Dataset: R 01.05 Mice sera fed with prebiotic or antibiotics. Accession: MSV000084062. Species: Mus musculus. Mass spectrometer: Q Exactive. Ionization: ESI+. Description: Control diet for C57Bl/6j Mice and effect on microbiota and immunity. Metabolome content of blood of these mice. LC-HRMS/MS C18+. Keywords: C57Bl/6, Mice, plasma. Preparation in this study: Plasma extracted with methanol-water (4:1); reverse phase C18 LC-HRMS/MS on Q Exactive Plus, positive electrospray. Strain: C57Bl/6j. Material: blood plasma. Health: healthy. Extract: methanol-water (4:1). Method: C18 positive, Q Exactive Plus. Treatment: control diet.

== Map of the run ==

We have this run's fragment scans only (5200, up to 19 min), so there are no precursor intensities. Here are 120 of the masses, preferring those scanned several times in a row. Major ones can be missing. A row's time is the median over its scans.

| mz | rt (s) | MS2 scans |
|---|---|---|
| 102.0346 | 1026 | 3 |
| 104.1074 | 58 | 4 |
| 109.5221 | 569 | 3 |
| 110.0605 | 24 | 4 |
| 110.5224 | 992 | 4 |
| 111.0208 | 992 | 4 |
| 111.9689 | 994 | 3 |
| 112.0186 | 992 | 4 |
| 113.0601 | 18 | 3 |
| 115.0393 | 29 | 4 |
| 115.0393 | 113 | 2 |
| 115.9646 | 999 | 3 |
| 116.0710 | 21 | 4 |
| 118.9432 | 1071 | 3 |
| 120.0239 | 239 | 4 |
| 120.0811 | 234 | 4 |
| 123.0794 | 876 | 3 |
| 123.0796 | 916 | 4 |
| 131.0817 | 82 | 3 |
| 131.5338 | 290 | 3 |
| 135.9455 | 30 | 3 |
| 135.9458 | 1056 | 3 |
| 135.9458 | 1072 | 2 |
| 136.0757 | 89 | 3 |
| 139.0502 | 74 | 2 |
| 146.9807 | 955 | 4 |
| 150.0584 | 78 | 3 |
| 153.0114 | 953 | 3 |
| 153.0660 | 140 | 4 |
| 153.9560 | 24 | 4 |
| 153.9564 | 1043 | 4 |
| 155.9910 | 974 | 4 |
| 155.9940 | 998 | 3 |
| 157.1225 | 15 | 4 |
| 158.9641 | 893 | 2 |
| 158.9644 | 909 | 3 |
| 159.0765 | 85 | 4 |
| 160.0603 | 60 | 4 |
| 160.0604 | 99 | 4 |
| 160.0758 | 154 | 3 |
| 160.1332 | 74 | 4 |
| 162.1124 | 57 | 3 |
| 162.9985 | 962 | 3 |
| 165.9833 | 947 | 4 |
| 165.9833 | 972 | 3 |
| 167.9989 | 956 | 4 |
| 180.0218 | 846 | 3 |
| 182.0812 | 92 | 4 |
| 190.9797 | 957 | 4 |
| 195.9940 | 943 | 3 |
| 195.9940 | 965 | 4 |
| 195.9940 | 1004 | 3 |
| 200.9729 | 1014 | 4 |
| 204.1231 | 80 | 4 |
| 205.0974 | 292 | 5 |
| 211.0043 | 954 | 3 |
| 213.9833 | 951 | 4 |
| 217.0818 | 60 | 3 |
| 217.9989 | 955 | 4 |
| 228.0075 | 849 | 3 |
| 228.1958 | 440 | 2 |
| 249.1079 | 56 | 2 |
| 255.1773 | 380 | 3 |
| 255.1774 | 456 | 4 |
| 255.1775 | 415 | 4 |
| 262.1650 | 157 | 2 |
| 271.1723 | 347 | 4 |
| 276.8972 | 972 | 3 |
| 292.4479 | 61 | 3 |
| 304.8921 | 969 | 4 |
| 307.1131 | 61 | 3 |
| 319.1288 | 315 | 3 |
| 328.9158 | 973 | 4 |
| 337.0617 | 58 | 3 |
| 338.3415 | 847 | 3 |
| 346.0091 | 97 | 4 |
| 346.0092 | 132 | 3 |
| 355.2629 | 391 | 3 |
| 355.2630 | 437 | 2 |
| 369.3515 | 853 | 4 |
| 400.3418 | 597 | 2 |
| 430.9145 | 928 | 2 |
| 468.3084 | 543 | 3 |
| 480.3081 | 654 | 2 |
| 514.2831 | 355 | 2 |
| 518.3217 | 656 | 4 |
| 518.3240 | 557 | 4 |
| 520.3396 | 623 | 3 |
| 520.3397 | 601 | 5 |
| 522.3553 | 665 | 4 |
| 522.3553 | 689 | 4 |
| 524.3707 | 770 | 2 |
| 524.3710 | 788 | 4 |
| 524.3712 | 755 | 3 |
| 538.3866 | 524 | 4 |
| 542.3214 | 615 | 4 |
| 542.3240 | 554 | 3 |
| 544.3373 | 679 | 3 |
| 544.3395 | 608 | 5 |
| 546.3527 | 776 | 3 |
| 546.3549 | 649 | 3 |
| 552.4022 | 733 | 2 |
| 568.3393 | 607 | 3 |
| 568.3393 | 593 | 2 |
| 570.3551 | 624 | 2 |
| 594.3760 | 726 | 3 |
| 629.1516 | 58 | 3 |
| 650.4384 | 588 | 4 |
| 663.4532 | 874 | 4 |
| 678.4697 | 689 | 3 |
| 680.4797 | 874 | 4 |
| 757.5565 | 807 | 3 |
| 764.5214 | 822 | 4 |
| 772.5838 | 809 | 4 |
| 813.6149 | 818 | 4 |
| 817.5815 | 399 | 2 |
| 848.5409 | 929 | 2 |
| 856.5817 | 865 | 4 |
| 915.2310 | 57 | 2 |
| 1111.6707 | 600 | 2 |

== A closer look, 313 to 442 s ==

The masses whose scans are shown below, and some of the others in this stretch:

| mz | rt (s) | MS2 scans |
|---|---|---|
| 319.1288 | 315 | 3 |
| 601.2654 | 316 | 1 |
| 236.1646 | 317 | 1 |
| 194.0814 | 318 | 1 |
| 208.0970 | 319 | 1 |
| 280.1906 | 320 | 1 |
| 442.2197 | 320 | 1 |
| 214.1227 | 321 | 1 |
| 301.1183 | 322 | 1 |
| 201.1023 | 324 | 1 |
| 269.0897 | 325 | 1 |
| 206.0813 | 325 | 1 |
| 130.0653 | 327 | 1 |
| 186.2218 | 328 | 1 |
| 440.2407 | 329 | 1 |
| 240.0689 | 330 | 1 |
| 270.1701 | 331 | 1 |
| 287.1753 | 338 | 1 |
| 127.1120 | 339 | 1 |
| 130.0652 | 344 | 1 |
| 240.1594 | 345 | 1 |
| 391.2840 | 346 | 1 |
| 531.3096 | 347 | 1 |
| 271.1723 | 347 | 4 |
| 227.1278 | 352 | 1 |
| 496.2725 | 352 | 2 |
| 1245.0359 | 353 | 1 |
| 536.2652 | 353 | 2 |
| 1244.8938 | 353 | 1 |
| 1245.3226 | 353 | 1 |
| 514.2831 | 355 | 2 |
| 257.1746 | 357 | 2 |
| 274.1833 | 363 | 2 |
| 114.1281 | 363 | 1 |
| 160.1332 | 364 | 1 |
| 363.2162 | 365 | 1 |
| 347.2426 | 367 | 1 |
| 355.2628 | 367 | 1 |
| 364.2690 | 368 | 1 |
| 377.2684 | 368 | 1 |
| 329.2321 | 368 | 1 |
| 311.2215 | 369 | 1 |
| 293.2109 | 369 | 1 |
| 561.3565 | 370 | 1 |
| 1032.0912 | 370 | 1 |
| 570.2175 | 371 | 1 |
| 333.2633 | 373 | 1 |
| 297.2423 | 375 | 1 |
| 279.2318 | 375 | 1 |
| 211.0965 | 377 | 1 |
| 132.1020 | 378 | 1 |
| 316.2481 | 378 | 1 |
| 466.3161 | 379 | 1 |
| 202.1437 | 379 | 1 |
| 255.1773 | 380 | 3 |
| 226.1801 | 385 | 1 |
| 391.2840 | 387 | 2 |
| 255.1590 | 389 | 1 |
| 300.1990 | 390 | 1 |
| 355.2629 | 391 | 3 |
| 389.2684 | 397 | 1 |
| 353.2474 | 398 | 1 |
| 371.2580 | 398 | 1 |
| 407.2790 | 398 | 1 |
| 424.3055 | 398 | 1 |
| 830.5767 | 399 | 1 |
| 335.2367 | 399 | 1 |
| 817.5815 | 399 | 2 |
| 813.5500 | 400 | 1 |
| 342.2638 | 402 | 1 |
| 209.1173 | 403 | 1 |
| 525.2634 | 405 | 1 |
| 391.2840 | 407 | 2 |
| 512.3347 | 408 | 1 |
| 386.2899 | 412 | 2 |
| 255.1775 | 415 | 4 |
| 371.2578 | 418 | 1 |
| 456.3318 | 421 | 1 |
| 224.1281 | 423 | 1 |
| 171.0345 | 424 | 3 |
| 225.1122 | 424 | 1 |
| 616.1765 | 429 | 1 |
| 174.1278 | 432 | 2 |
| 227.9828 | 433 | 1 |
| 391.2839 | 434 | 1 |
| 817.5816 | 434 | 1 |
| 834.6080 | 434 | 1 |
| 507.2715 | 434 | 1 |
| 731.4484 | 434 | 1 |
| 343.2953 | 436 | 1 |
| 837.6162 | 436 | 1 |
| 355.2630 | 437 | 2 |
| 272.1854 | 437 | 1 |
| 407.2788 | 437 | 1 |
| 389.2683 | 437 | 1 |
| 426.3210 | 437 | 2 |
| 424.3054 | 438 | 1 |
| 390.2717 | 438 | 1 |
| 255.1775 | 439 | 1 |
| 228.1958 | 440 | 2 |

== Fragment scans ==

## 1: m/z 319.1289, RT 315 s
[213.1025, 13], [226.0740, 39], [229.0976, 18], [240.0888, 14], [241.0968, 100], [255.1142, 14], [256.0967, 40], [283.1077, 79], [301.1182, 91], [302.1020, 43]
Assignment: C16H19N2O5+; most likely C16H18N2O5 as [M+H]+. No structure assigned.

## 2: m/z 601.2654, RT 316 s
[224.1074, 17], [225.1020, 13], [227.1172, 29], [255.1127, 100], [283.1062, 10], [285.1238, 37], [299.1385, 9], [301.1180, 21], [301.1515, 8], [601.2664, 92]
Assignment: Composition C33H37N4O7+; not identified further.

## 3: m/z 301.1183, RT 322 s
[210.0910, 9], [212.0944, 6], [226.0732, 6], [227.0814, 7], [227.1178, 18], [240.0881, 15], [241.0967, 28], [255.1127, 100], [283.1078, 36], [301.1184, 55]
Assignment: Composition C16H17N2O4+; not identified further. This ion alone may not settle the call.

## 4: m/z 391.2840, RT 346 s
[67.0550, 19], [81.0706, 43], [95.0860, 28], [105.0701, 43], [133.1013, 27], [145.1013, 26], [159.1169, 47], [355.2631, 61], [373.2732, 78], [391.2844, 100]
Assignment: C24H39O4+; most likely C24H38O4 as [M+H]+. No structure assigned. Confidence 0.79. Class: Steroids and steroid derivatives.
Assigned peaks: m/z 391.2844 C24H39O4+ precursor; m/z 159.1169 C12H15+; m/z 145.1013 C11H13+; m/z 133.1013 C10H13+; m/z 105.0701 C8H9+; m/z 95.0860 C7H11+; m/z 81.0706 C6H9+; m/z 67.0550 C5H7+
Ranked candidates for C24H38O4 [M+H]+: 9% CC(CCC(=O)O)C1CCC2C3CC(=O)C4CC(O)CCC4(C)C3CCC12C; 5% 3beta,7beta-Dihydroxychol-5-en-24-oic Acid, CC(CCC(=O)O)C1CCC2C3C(O)C=C4CC(O)CCC4(C)C3CCC12C; 86% none of these

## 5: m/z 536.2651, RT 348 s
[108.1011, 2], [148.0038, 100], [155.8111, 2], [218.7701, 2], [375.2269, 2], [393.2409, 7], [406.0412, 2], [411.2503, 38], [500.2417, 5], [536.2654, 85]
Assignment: Level 2: C26H43NO7S | [M+Na]+ | C1CC2C3C(O)CC4CC(=O)CCC4(C)C3CC(O)C2(C)C1C(C)CCC(=O)NCCS(=O)(=O)O

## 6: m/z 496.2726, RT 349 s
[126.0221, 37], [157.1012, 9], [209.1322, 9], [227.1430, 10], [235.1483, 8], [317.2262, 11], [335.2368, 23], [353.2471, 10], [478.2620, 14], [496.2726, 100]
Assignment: [M+H-H2O]+ of C26H43NO7S; a weak lead is 7-oxo-taurodeoxycholate, CC(CCC(=O)NCCS(=O)(=O)O)C1CCC2C3C(=O)CC4CC(O)CCC4(C)C3CC(O)C12C or something close to it. Confidence 0.52. Class: Steroids and steroid derivatives.
Assigned peaks: m/z 496.2726 C26H42NO6S+ precursor; m/z 235.1483 C18H19+; m/z 227.1430 C16H19O+; m/z 157.1012 C12H13+; m/z 126.0221 C2H8NO3S+
Ranked candidates: 28% 7-oxo-taurodeoxycholate, CC(CCC(=O)NCCS(=O)(=O)O)C1CCC2C3C(=O)CC4CC(O)CCC4(C)C3CC(O)C12C as [M+H-H2O]+; 9% CC(CCC(=O)NCCS(=O)(=O)O)C1CCC2C3=CCC4CC(O)CCC4(C)C3CC(=O)C21C as [M+H]+ (in silico); 63% none of these

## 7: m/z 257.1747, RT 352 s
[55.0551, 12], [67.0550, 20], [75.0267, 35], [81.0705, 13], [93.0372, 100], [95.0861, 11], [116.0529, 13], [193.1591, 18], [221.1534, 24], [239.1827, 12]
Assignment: Ion formula probably C14H25O4+. This spectrum alone may not be enough to confirm it. Some main peaks are unassigned, so the spectrum may be mixed.

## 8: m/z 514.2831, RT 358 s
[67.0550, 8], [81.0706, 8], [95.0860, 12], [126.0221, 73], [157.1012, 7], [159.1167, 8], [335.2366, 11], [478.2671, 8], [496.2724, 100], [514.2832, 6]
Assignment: Comes out with scan 5, and together they fit one molecule, C26H43NO7S, as [M+Na]+ there and [M+H]+ here. So this ion is probably C26H44NO7S+.

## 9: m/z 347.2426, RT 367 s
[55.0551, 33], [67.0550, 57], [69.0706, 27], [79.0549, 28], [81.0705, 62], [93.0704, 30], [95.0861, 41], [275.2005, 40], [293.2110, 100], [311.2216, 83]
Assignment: Composition C18H35O6+; not identified further. Confidence 1.00.
Assigned peaks: m/z 95.0861 C7H11+; m/z 93.0704 C7H9+; m/z 81.0705 C6H9+; m/z 79.0549 C6H7+; m/z 69.0706 C5H9+; m/z 67.0550 C5H7+; m/z 55.0551 C4H7+

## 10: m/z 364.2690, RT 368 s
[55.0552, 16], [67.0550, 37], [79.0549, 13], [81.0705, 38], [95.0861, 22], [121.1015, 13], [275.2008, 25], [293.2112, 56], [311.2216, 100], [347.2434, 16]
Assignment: C18H38NO6+; most likely C18H34O6 as [M+NH4]+. No structure assigned. Confidence 0.98. Class: Fatty Acyls.
Assigned peaks: m/z 347.2434 C18H35O6+; m/z 293.2112 C18H29O3+; m/z 275.2008 C18H27O2+; m/z 121.1015 C9H13+; m/z 95.0861 C7H11+; m/z 81.0705 C6H9+; m/z 79.0549 C6H7+; m/z 67.0550 C5H7+; m/z 55.0552 C4H7+
Ranked candidates for C18H34O6 [M+NH4]+: 46% Phloionic acid, O=C(O)CCCCCCCC(O)C(O)CCCCCCCC(=O)O; 54% none of these

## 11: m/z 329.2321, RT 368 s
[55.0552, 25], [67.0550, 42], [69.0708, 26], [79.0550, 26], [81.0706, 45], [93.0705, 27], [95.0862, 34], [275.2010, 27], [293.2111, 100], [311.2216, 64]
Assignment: Appears at about the same time as scan 10, and the two masses fit one molecule, C18H34O6, as [M+NH4]+ there and [M+H-H2O]+ here. The ion is then C18H33O5+.
Assigned peaks: m/z 275.2010 C18H27O2+; m/z 95.0862 C7H11+; m/z 93.0705 C7H9+; m/z 81.0706 C6H9+; m/z 79.0550 C6H7+; m/z 69.0708 C5H9+; m/z 67.0550 C5H7+; m/z 55.0552 C4H7+

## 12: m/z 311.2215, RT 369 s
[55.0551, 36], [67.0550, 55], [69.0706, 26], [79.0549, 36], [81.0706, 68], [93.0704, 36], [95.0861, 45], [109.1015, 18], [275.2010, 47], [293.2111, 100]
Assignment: Elutes with scan 10, and the two masses fit one molecule, C18H34O6, as [M+NH4]+ there and [M+H-2H2O]+ here. That would make the ion C18H31O4+.
Assigned peaks: m/z 275.2010 C18H27O2+; m/z 109.1015 C8H13+; m/z 95.0861 C7H11+; m/z 93.0704 C7H9+; m/z 81.0706 C6H9+; m/z 79.0549 C6H7+; m/z 69.0706 C5H9+; m/z 67.0550 C5H7+; m/z 55.0551 C4H7+

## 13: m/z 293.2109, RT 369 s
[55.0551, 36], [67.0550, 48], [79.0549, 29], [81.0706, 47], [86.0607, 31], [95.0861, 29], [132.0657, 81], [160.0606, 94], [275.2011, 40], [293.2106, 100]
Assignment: Composition C18H29O3+; not identified further. This ion alone may not settle the call. Confidence 0.98.
Assigned peaks: m/z 293.2106 C18H29O3+ precursor; m/z 275.2011 C18H27O2+; m/z 95.0861 C7H11+; m/z 81.0706 C6H9+; m/z 79.0549 C6H7+; m/z 67.0550 C5H7+; m/z 55.0551 C4H7+

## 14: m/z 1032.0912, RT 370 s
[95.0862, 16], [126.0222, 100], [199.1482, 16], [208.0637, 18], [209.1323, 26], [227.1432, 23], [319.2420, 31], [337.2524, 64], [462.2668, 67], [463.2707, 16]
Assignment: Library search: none. Formula: undetermined. Fragments with one fitting formula: 95.0862 C7H11+.

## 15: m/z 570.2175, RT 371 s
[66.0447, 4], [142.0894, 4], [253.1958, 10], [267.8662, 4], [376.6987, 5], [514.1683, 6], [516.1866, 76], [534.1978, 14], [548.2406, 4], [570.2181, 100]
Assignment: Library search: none. Candidate ion formulas, none certain: C26H36NO13+ 0.55. Under C26H36NO13+: assigned product ions: 534.1978 C26H32NO11+, 516.1866 C26H30NO10+, 253.1958 C19H25+. Mass differences fit 2 H2O to 534.1978, 3 H2O to 516.1866.

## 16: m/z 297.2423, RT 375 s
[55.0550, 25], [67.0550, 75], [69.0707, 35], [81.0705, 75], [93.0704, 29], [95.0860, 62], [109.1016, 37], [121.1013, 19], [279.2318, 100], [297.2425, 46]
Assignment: Composition C18H33O3+; not identified further. Confidence 1.00.
Assigned peaks: m/z 297.2425 C18H33O3+ precursor; m/z 121.1013 C9H13+; m/z 109.1016 C8H13+; m/z 95.0860 C7H11+; m/z 93.0704 C7H9+; m/z 81.0705 C6H9+; m/z 69.0707 C5H9+; m/z 67.0550 C5H7+; m/z 55.0550 C4H7+

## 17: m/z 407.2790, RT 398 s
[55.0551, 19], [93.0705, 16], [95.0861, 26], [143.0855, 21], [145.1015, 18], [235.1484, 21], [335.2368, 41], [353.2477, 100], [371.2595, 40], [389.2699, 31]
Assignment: Likely 7-Ketodeoxycholic acid, CC(CCC(=O)O)C1CCC2C3C(=O)CC4CC(O)CCC4(C)C3CC(O)C12C (C24H38O5, [M+H]+). Confidence 0.73. Class: Steroids and steroid derivatives.
Assigned peaks: m/z 389.2699 C24H37O4+; m/z 371.2595 C24H35O3+; m/z 353.2477 C24H33O2+; m/z 145.1015 C11H13+; m/z 143.0855 C11H11+; m/z 95.0861 C7H11+; m/z 93.0705 C7H9+; m/z 55.0551 C4H7+
Ranked candidates for C24H38O5 [M+H]+: 73% 7-Ketodeoxycholic acid, CC(CCC(=O)O)C1CCC2C3C(=O)CC4CC(O)CCC4(C)C3CC(O)C12C; 4% 3alpha,12beta-Dihydroxy-11-oxo-5beta-cholan-24-oic Acid, CC(CCC(=O)O)C1CCC2C3CCC4CC(O)CCC4(C)C3C(=O)C(O)C12C; 4% CC(CCC(=O)O)C1CCC2C3C(=O)CC4CC(O)CCC4(C)C3C(O)CC12C; 4% CC(CCC=O)C1CCC2C3C(=O)C(O)C4CC(O)CCC4(C)C3CC(O)C12C; 15% none of these

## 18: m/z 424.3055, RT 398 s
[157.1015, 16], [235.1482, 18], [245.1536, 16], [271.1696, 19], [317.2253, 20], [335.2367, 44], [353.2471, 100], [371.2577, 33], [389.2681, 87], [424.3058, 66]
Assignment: Elutes with scan 17, and together they fit one molecule, C24H38O5, as [M+H]+ there and [M+NH4]+ here. That would make the ion C24H42NO5+.

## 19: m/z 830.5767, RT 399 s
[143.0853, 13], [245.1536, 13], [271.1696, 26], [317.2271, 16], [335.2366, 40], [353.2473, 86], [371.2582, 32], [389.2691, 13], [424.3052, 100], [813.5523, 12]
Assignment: Elutes with scan 17, and together they fit one molecule, C24H38O5, as [M+H]+ there and [2M+NH4]+ here. Tentatively 7-Ketodeoxycholic acid, CC(CCC(=O)O)C1CCC2C3C(=O)CC4CC(O)CCC4(C)C3CC(O)C12C (C24H38O5, [2M+NH4]+). Confidence 0.67. Class: Steroids and steroid derivatives. This ion alone may not settle the call.
Assigned peaks: m/z 813.5523 C48H77O10+; m/z 389.2691 C24H37O4+; m/z 371.2582 C24H35O3+; m/z 317.2271 C24H29+; m/z 271.1696 C18H23O2+; m/z 245.1536 C16H21O2+; m/z 143.0853 C11H11+

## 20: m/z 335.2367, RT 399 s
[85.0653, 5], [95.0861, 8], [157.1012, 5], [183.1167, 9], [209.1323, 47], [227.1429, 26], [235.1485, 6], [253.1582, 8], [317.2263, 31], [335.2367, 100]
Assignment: Ion formula probably C24H31O+. Possibly formed in the source. Confidence 0.85.
Assigned peaks: m/z 335.2367 C24H31O+ precursor; m/z 235.1485 C18H19+; m/z 209.1323 C16H17+; m/z 183.1167 C14H15+; m/z 157.1012 C12H13+; m/z 95.0861 C7H11+; m/z 85.0653 C5H9O+

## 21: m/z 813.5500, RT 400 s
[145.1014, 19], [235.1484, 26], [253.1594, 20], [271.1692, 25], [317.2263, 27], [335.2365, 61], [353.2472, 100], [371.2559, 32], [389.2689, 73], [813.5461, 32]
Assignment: Comes out with scan 17, and the two masses fit one molecule, C24H38O5, as [M+H]+ there and [2M+H]+ here. That would make the ion C48H77O10+.
Assigned peaks: m/z 813.5461 C48H77O10+ precursor; m/z 389.2689 C24H37O4+; m/z 253.1594 C18H21O+; m/z 235.1484 C18H19+; m/z 145.1014 C11H13+

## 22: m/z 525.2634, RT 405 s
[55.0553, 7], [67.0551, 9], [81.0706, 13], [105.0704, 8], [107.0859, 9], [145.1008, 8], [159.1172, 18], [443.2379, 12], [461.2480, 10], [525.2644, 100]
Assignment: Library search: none. Candidate ion formulas, none certain: C34H37O5+ 0.74. Under C34H37O5+: assigned ions: 461.2480 C33H33O2+, 443.2379 C33H31O+, 159.1172 C12H15+, 145.1008 C11H13+, 107.0859 C8H11+, 105.0704 C8H9+, 81.0706 C6H9+, 67.0551 C5H7+, 55.0553 C4H7+. Mass differences fit CH2O2 + H2O to 461.2480.

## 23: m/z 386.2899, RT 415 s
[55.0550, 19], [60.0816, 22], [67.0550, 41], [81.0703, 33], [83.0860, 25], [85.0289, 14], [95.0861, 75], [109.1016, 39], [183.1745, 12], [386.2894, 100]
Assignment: Composition C21H40NO5+; not identified further. Confidence 1.00. Class: Fatty Acyls.
Assigned peaks: m/z 386.2894 C21H40NO5+ precursor; m/z 183.1745 C12H23O+; m/z 109.1016 C8H13+; m/z 95.0861 C7H11+; m/z 85.0289 C4H5O2+; m/z 83.0860 C6H11+; m/z 81.0703 C6H9+; m/z 67.0550 C5H7+; m/z 60.0816 C3H10N+; m/z 55.0550 C4H7+

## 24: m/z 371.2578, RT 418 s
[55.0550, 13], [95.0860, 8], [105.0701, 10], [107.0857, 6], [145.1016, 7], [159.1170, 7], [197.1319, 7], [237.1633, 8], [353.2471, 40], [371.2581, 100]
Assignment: Composition C24H35O3+; not identified further. Confidence 0.99. Class: Steroids and steroid derivatives.
Assigned peaks: m/z 371.2581 C24H35O3+ precursor; m/z 159.1170 C12H15+; m/z 145.1016 C11H13+; m/z 107.0857 C8H11+; m/z 105.0701 C8H9+; m/z 95.0860 C7H11+; m/z 55.0550 C4H7+
Ranked candidates: 19% 3-Oxo-5beta-chola-7,9(11)-dien-24-oic Acid, CC(CCC(=O)O)C1CCC2C3=CCC4CC(=O)CCC4(C)C3=CCC21C as [M+H]+; 8% 7-Ketodeoxycholic acid, CC(CCC(=O)O)C1CCC2C3C(=O)CC4CC(O)CCC4(C)C3CC(O)C12C as [M+H-2H2O]+; 73% none of these

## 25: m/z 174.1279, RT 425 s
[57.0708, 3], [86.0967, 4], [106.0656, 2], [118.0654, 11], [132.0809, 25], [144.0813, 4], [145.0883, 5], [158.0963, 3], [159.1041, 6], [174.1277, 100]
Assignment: Likely 2,2,4-Trimethyl-1,2-dihydroquinoline, CC1=CC(C)(C)Nc2ccccc21 (C12H15N, [M+H]+). Confidence 0.81.
Assigned peaks: m/z 174.1277 C12H16N+ precursor; m/z 159.1041 C11H13N+•; m/z 158.0963 C11H12N+; m/z 145.0883 C10H11N+•; m/z 144.0813 C10H10N+; m/z 132.0809 C9H10N+; m/z 118.0654 C8H8N+; m/z 106.0656 C7H8N+; m/z 86.0967 C5H12N+; m/z 57.0708 C4H9+
Ranked candidates for C12H15N [M+H]+: 81% 2,2,4-Trimethyl-1,2-dihydroquinoline, CC1=CC(C)(C)Nc2ccccc21; 19% none of these

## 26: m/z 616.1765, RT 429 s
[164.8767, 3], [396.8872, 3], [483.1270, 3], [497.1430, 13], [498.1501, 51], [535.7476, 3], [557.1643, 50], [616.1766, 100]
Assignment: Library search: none. Candidate ion formulas, none certain: C28H30N3O13+ 0.15.

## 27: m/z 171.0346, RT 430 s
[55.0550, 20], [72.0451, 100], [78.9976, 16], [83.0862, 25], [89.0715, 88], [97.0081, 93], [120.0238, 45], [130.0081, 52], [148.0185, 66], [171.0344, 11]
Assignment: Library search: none. Formula: undetermined. Fragments with one fitting formula: 55.0550 C4H7+.

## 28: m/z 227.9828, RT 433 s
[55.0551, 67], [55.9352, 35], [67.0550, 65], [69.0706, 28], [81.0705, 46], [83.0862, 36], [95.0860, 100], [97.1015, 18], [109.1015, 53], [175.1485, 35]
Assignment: Reads as inorganic or metal-containing ion. A better scan would help confirm this. Confidence 0.78.

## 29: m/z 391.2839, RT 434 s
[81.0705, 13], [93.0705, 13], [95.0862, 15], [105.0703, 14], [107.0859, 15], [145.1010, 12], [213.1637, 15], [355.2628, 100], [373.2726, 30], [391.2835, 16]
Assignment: Composition C24H39O4+; not identified further. Confidence 0.99. Class: Steroids and steroid derivatives.
Assigned peaks: m/z 391.2835 C24H39O4+ precursor; m/z 213.1637 C16H21+; m/z 145.1010 C11H13+; m/z 107.0859 C8H11+; m/z 105.0703 C8H9+; m/z 95.0862 C7H11+; m/z 93.0705 C7H9+; m/z 81.0705 C6H9+

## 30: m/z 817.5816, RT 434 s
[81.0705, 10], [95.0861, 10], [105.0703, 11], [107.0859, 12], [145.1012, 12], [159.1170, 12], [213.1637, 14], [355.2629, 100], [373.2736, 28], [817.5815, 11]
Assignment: Composition C48H81O10+; not identified further.

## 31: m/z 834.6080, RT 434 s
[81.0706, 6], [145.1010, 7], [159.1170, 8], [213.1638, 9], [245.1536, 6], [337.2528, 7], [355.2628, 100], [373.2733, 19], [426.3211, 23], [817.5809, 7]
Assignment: Composition C48H84NO10+; not identified further. This ion alone may not settle the call.

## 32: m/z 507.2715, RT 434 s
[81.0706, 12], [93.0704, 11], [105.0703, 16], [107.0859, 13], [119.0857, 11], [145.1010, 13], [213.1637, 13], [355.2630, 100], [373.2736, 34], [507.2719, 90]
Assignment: Ion formula probably C24H44O9P+. This spectrum alone may not be enough to confirm it. Confidence 0.66.
Assigned peaks: m/z 507.2719 C24H44O9P+ precursor; m/z 355.2630 C17H40O5P+; m/z 213.1637 C16H21+; m/z 145.1010 C11H13+; m/z 119.0857 C9H11+; m/z 107.0859 C8H11+; m/z 105.0703 C8H9+; m/z 93.0704 C7H9+; m/z 81.0706 C6H9+

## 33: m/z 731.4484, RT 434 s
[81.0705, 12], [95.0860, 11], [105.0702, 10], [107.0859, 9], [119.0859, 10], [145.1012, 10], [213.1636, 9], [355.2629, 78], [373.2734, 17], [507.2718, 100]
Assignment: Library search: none. Candidate ion formulas, none certain: C43H64NaO8+ 0.16. Fragments with one fitting formula: 145.1012 C11H13+, 119.0859 C9H11+, 107.0859 C8H11+, 105.0702 C8H9+, 95.0860 C7H11+, 81.0705 C6H9+.

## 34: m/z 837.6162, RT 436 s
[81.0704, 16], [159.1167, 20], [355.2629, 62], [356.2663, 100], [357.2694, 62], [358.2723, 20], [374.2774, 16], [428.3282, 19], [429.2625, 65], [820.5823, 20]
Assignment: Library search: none. Formula: undetermined. Fragments with one fitting formula: 81.0704 C6H9+.

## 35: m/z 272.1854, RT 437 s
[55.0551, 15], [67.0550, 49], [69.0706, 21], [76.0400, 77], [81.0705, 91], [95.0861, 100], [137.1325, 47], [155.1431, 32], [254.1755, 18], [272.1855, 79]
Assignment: Tentatively the lipid FA 12:1;O amide of glycine (C14H25NO4, [M+H]+). Confidence 0.65.
Assigned peaks: m/z 272.1855 C14H26NO4+ precursor; m/z 254.1755 C14H24NO3+; m/z 155.1431 C10H19O+; m/z 137.1325 C10H17+; m/z 95.0861 C7H11+; m/z 81.0705 C6H9+; m/z 76.0400 C2H6NO2+; m/z 69.0706 C5H9+; m/z 67.0550 C5H7+; m/z 55.0551 C4H7+

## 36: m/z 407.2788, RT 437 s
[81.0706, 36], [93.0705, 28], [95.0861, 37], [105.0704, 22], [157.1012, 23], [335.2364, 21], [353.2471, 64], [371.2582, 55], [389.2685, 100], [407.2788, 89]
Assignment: Composition C24H39O5+; not identified further. Confidence 1.00. Class: Steroids and steroid derivatives.
Assigned peaks: m/z 407.2788 C24H39O5+ precursor; m/z 371.2582 C24H35O3+; m/z 157.1012 C12H13+; m/z 105.0704 C8H9+; m/z 95.0861 C7H11+; m/z 93.0705 C7H9+; m/z 81.0706 C6H9+

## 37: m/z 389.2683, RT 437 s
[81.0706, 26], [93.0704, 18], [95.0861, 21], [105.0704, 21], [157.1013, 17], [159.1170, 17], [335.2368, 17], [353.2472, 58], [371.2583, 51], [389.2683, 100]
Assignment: Composition C24H37O4+; not identified further. Confidence 1.00. Class: Steroids and steroid derivatives. Possibly formed in the source.
Assigned peaks: m/z 389.2683 C24H37O4+ precursor; m/z 371.2583 C24H35O3+; m/z 159.1170 C12H15+; m/z 157.1013 C12H13+; m/z 105.0704 C8H9+; m/z 95.0861 C7H11+; m/z 93.0704 C7H9+; m/z 81.0706 C6H9+

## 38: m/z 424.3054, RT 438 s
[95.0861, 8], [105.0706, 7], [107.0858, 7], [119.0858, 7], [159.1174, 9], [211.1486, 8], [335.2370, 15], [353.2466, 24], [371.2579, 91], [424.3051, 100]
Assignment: Tentatively 3-Dehydrocholic acid, CC(CCC(=O)O)C1CCC2C3C(O)CC4CC(=O)CCC4(C)C3CC(O)C12C (C24H38O5, [M+NH4]+).

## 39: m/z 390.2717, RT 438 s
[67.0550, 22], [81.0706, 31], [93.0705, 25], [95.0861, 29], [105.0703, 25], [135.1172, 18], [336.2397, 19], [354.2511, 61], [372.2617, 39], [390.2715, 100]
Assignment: Composition C24H37O4+; not identified further. Confidence 0.98. Class: Steroids and steroid derivatives. The selected precursor is its M+1 isotope peak.

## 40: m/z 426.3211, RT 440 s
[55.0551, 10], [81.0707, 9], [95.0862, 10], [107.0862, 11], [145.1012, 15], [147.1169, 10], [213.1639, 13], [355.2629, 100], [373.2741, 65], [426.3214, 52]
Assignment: Tentatively cholic acid, CC(CCC(=O)O)C1CCC2C3C(O)CC4CC(O)CCC4(C)C3CC(O)C12C (C24H40O5, [M+NH4]+). Confidence 0.55. Class: Steroids and steroid derivatives.
Assigned peaks: m/z 426.3214 C24H44NO5+ precursor; m/z 373.2741 C24H37O3+; m/z 213.1639 C16H21+; m/z 147.1169 C11H15+; m/z 145.1012 C11H13+; m/z 107.0862 C8H11+; m/z 95.0862 C7H11+; m/z 81.0707 C6H9+; m/z 55.0551 C4H7+
Ranked candidates for C24H40O5 [M+NH4]+: 55% cholic acid, CC(CCC(=O)O)C1CCC2C3C(O)CC4CC(O)CCC4(C)C3CC(O)C12C; 7% Muricholic acid, CC(CCC(=O)O)C1CCC2C3C(O)C(O)C4CC(O)CCC4(C)C3CCC12C; 38% none of these

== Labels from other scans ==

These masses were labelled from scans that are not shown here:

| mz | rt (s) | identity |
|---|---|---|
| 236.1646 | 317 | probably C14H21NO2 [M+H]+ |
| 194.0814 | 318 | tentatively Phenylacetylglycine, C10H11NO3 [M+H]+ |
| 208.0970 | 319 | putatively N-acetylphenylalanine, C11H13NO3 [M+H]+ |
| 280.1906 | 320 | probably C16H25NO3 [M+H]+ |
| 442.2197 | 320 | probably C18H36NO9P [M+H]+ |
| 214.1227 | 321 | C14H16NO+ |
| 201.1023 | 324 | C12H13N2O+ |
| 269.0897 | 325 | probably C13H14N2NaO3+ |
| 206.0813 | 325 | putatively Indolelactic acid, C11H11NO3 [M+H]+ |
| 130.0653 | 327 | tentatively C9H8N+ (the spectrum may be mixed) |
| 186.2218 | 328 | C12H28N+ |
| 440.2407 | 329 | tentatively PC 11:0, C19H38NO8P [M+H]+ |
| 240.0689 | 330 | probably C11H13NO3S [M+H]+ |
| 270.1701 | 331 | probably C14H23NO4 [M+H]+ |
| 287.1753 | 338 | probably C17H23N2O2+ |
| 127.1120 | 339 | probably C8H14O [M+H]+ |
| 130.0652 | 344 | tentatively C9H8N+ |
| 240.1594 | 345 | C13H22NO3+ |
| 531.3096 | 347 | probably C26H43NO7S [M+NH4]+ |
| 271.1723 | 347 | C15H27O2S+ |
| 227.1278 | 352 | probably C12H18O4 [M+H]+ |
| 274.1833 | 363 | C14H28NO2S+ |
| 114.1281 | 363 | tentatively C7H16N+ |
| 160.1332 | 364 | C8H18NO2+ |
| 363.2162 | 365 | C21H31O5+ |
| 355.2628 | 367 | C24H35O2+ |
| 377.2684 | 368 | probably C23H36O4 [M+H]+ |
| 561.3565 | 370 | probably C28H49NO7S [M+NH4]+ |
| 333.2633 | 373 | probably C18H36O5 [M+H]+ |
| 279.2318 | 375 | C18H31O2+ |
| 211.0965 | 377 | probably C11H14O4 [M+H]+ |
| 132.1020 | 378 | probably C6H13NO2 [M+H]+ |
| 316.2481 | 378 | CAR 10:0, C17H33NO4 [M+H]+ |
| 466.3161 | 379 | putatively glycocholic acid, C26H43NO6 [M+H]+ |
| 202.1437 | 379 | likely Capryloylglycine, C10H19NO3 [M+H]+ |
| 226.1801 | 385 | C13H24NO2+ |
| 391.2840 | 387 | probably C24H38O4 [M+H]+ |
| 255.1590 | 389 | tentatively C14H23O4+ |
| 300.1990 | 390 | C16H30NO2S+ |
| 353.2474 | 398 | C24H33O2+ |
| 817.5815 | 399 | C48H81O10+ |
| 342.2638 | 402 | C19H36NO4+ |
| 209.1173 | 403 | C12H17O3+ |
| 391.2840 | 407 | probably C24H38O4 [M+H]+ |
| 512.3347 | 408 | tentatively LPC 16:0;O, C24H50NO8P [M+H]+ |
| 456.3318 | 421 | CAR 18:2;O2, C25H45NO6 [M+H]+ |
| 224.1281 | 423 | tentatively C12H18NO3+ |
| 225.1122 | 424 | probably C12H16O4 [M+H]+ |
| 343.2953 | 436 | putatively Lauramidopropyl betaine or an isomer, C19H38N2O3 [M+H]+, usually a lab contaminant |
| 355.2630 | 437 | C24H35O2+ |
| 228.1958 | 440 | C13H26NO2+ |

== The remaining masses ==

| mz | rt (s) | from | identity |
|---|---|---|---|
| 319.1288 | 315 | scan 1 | probably C16H18N2O5 [M+H]+ |
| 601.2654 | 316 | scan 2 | probably C33H37N4O7+ |
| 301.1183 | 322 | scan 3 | probably C16H17N2O4+ |
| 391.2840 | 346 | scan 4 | probably C24H38O4 [M+H]+ |
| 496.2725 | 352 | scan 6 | tentatively 7-oxo-taurodeoxycholate or an isomer, C26H43NO7S [M+H-H2O]+ |
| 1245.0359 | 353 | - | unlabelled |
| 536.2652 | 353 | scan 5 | putatively CC(CCC(=O)NCCS(=O)(=O)O)C1CCC2C3C(O)CC4CC(=O)CCC4(C)C3CC(O)C12C, C26H43NO7S [M+Na]+ |
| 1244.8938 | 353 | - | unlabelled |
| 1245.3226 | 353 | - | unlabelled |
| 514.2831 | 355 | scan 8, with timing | probably [M+H]+ of the molecule that gives 536.2652 (C26H43NO7S) |
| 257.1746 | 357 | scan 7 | tentatively C14H25O4+ (the spectrum may be mixed) |
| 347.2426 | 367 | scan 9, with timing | probably [M+H]+ of the molecule that gives 364.2690 (C18H34O6) |
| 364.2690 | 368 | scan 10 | probably C18H34O6 [M+NH4]+ |
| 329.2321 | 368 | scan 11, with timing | probably [M+H-H2O]+ of the molecule that gives 364.2690 (C18H34O6) |
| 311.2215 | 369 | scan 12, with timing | probably [M+H-2H2O]+ of the molecule that gives 364.2690 (C18H34O6) |
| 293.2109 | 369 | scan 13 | probably C18H29O3+ |
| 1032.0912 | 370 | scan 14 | unlabelled |
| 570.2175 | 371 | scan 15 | unlabelled |
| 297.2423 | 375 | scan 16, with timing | probably [M+H-2H2O]+ of the molecule that gives 333.2633 (C18H36O5) |
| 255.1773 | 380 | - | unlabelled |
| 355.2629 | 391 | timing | probably [M+H-2H2O]+ of the molecule that gives 391.2840 (C24H38O4) |
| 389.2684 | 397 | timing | probably [M+H-H2O]+ of the molecule that gives 407.2790 (likely 7-Ketodeoxycholic acid) |
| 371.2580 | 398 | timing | probably [M+H-2H2O]+ of the molecule that gives 407.2790 (likely 7-Ketodeoxycholic acid) |
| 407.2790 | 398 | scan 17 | likely 7-Ketodeoxycholic acid, C24H38O5 [M+H]+ |
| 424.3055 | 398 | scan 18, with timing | probably [M+NH4]+ of the molecule that gives 407.2790 (likely 7-Ketodeoxycholic acid) |
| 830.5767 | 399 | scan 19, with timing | probably [2M+NH4]+ of the molecule that gives 407.2790 (likely 7-Ketodeoxycholic acid) |
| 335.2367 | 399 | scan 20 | tentatively C24H31O+ |
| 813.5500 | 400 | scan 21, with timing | probably [2M+H]+ of the molecule that gives 407.2790 (likely 7-Ketodeoxycholic acid) |
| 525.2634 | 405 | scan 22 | unlabelled |
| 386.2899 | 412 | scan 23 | C21H40NO5+ |
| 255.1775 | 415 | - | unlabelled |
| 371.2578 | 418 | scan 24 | C24H35O3+ |
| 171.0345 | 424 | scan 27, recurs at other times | unlabelled (perhaps background, or a peak's tail) |
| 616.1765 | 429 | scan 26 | unlabelled |
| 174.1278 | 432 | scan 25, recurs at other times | likely 2,2,4-Trimethyl-1,2-dihydroquinoline, C12H15N [M+H]+, usually a lab contaminant (perhaps background, or a peak's tail) |
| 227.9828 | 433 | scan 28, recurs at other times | probably an inorganic or metal-containing ion (perhaps background, or a peak's tail) |
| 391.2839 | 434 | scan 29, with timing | probably [M+H-H2O]+ of the molecule that gives 426.3210 (tentatively cholic acid) |
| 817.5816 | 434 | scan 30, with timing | probably [2M+H]+ of the molecule that gives 426.3210 (tentatively cholic acid) |
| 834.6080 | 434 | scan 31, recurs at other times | probably C48H84NO10+ (perhaps background, or a peak's tail) |
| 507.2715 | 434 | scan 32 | tentatively C24H44O9P+ |
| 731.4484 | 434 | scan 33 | unlabelled |
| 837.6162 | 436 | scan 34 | unlabelled |
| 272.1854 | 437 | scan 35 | tentatively FA 12:1;O amide of glycine, C14H25NO4 [M+H]+ |
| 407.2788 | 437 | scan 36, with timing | probably [M+H]+ of the molecule that gives 424.3054 (tentatively 3-Dehydrocholic acid) |
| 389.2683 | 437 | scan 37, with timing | probably [M+H-H2O]+ of the molecule that gives 424.3054 (tentatively 3-Dehydrocholic acid) |
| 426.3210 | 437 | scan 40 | tentatively cholic acid, C24H40O5 [M+NH4]+ |
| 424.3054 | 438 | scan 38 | tentatively 3-Dehydrocholic acid, C24H38O5 [M+NH4]+ |
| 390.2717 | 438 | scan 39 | perhaps an isotope peak of C24H37O4+ |
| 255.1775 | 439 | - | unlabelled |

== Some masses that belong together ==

- At 353 s, 2 masses probably come from one molecule, putatively CC(CCC(=O)NCCS(=O)(=O)O)C1CCC2C3C(O)CC4CC(=O)CCC4(C)C3CC(O)C12C (C26H43NO7S): 536.2652 [M+Na]+ and 514.2831 [M+H]+.
- At 368 s, 4 masses probably come from one molecule, C18H34O6: 364.2690 [M+NH4]+, 347.2426 [M+H]+, 329.2321 [M+H-H2O]+ and 311.2215 [M+H-2H2O]+.
- At 373 s, 2 masses probably come from one molecule, C18H36O5: 333.2633 [M+H]+ and 297.2423 [M+H-2H2O]+.
- At 387 s, 2 masses probably come from one molecule, C24H38O4: 391.2840 [M+H]+ and 355.2629 [M+H-2H2O]+.
- At 398 s, 6 masses probably come from one molecule, likely 7-Ketodeoxycholic acid (C24H38O5): 407.2790 [M+H]+, 424.3055 [M+NH4]+, 389.2684 [M+H-H2O]+, 371.2580 [M+H-2H2O]+, 813.5500 [2M+H]+ and 830.5767 [2M+NH4]+.
- At 437 s, 3 masses probably come from one molecule, tentatively cholic acid (C24H40O5): 426.3210 [M+NH4]+, 391.2839 [M+H-H2O]+ and 817.5816 [2M+H]+.
- At 438 s, 3 masses probably come from one molecule, tentatively 3-Dehydrocholic acid (C24H38O5): 424.3054 [M+NH4]+, 407.2788 [M+H]+ and 389.2683 [M+H-H2O]+.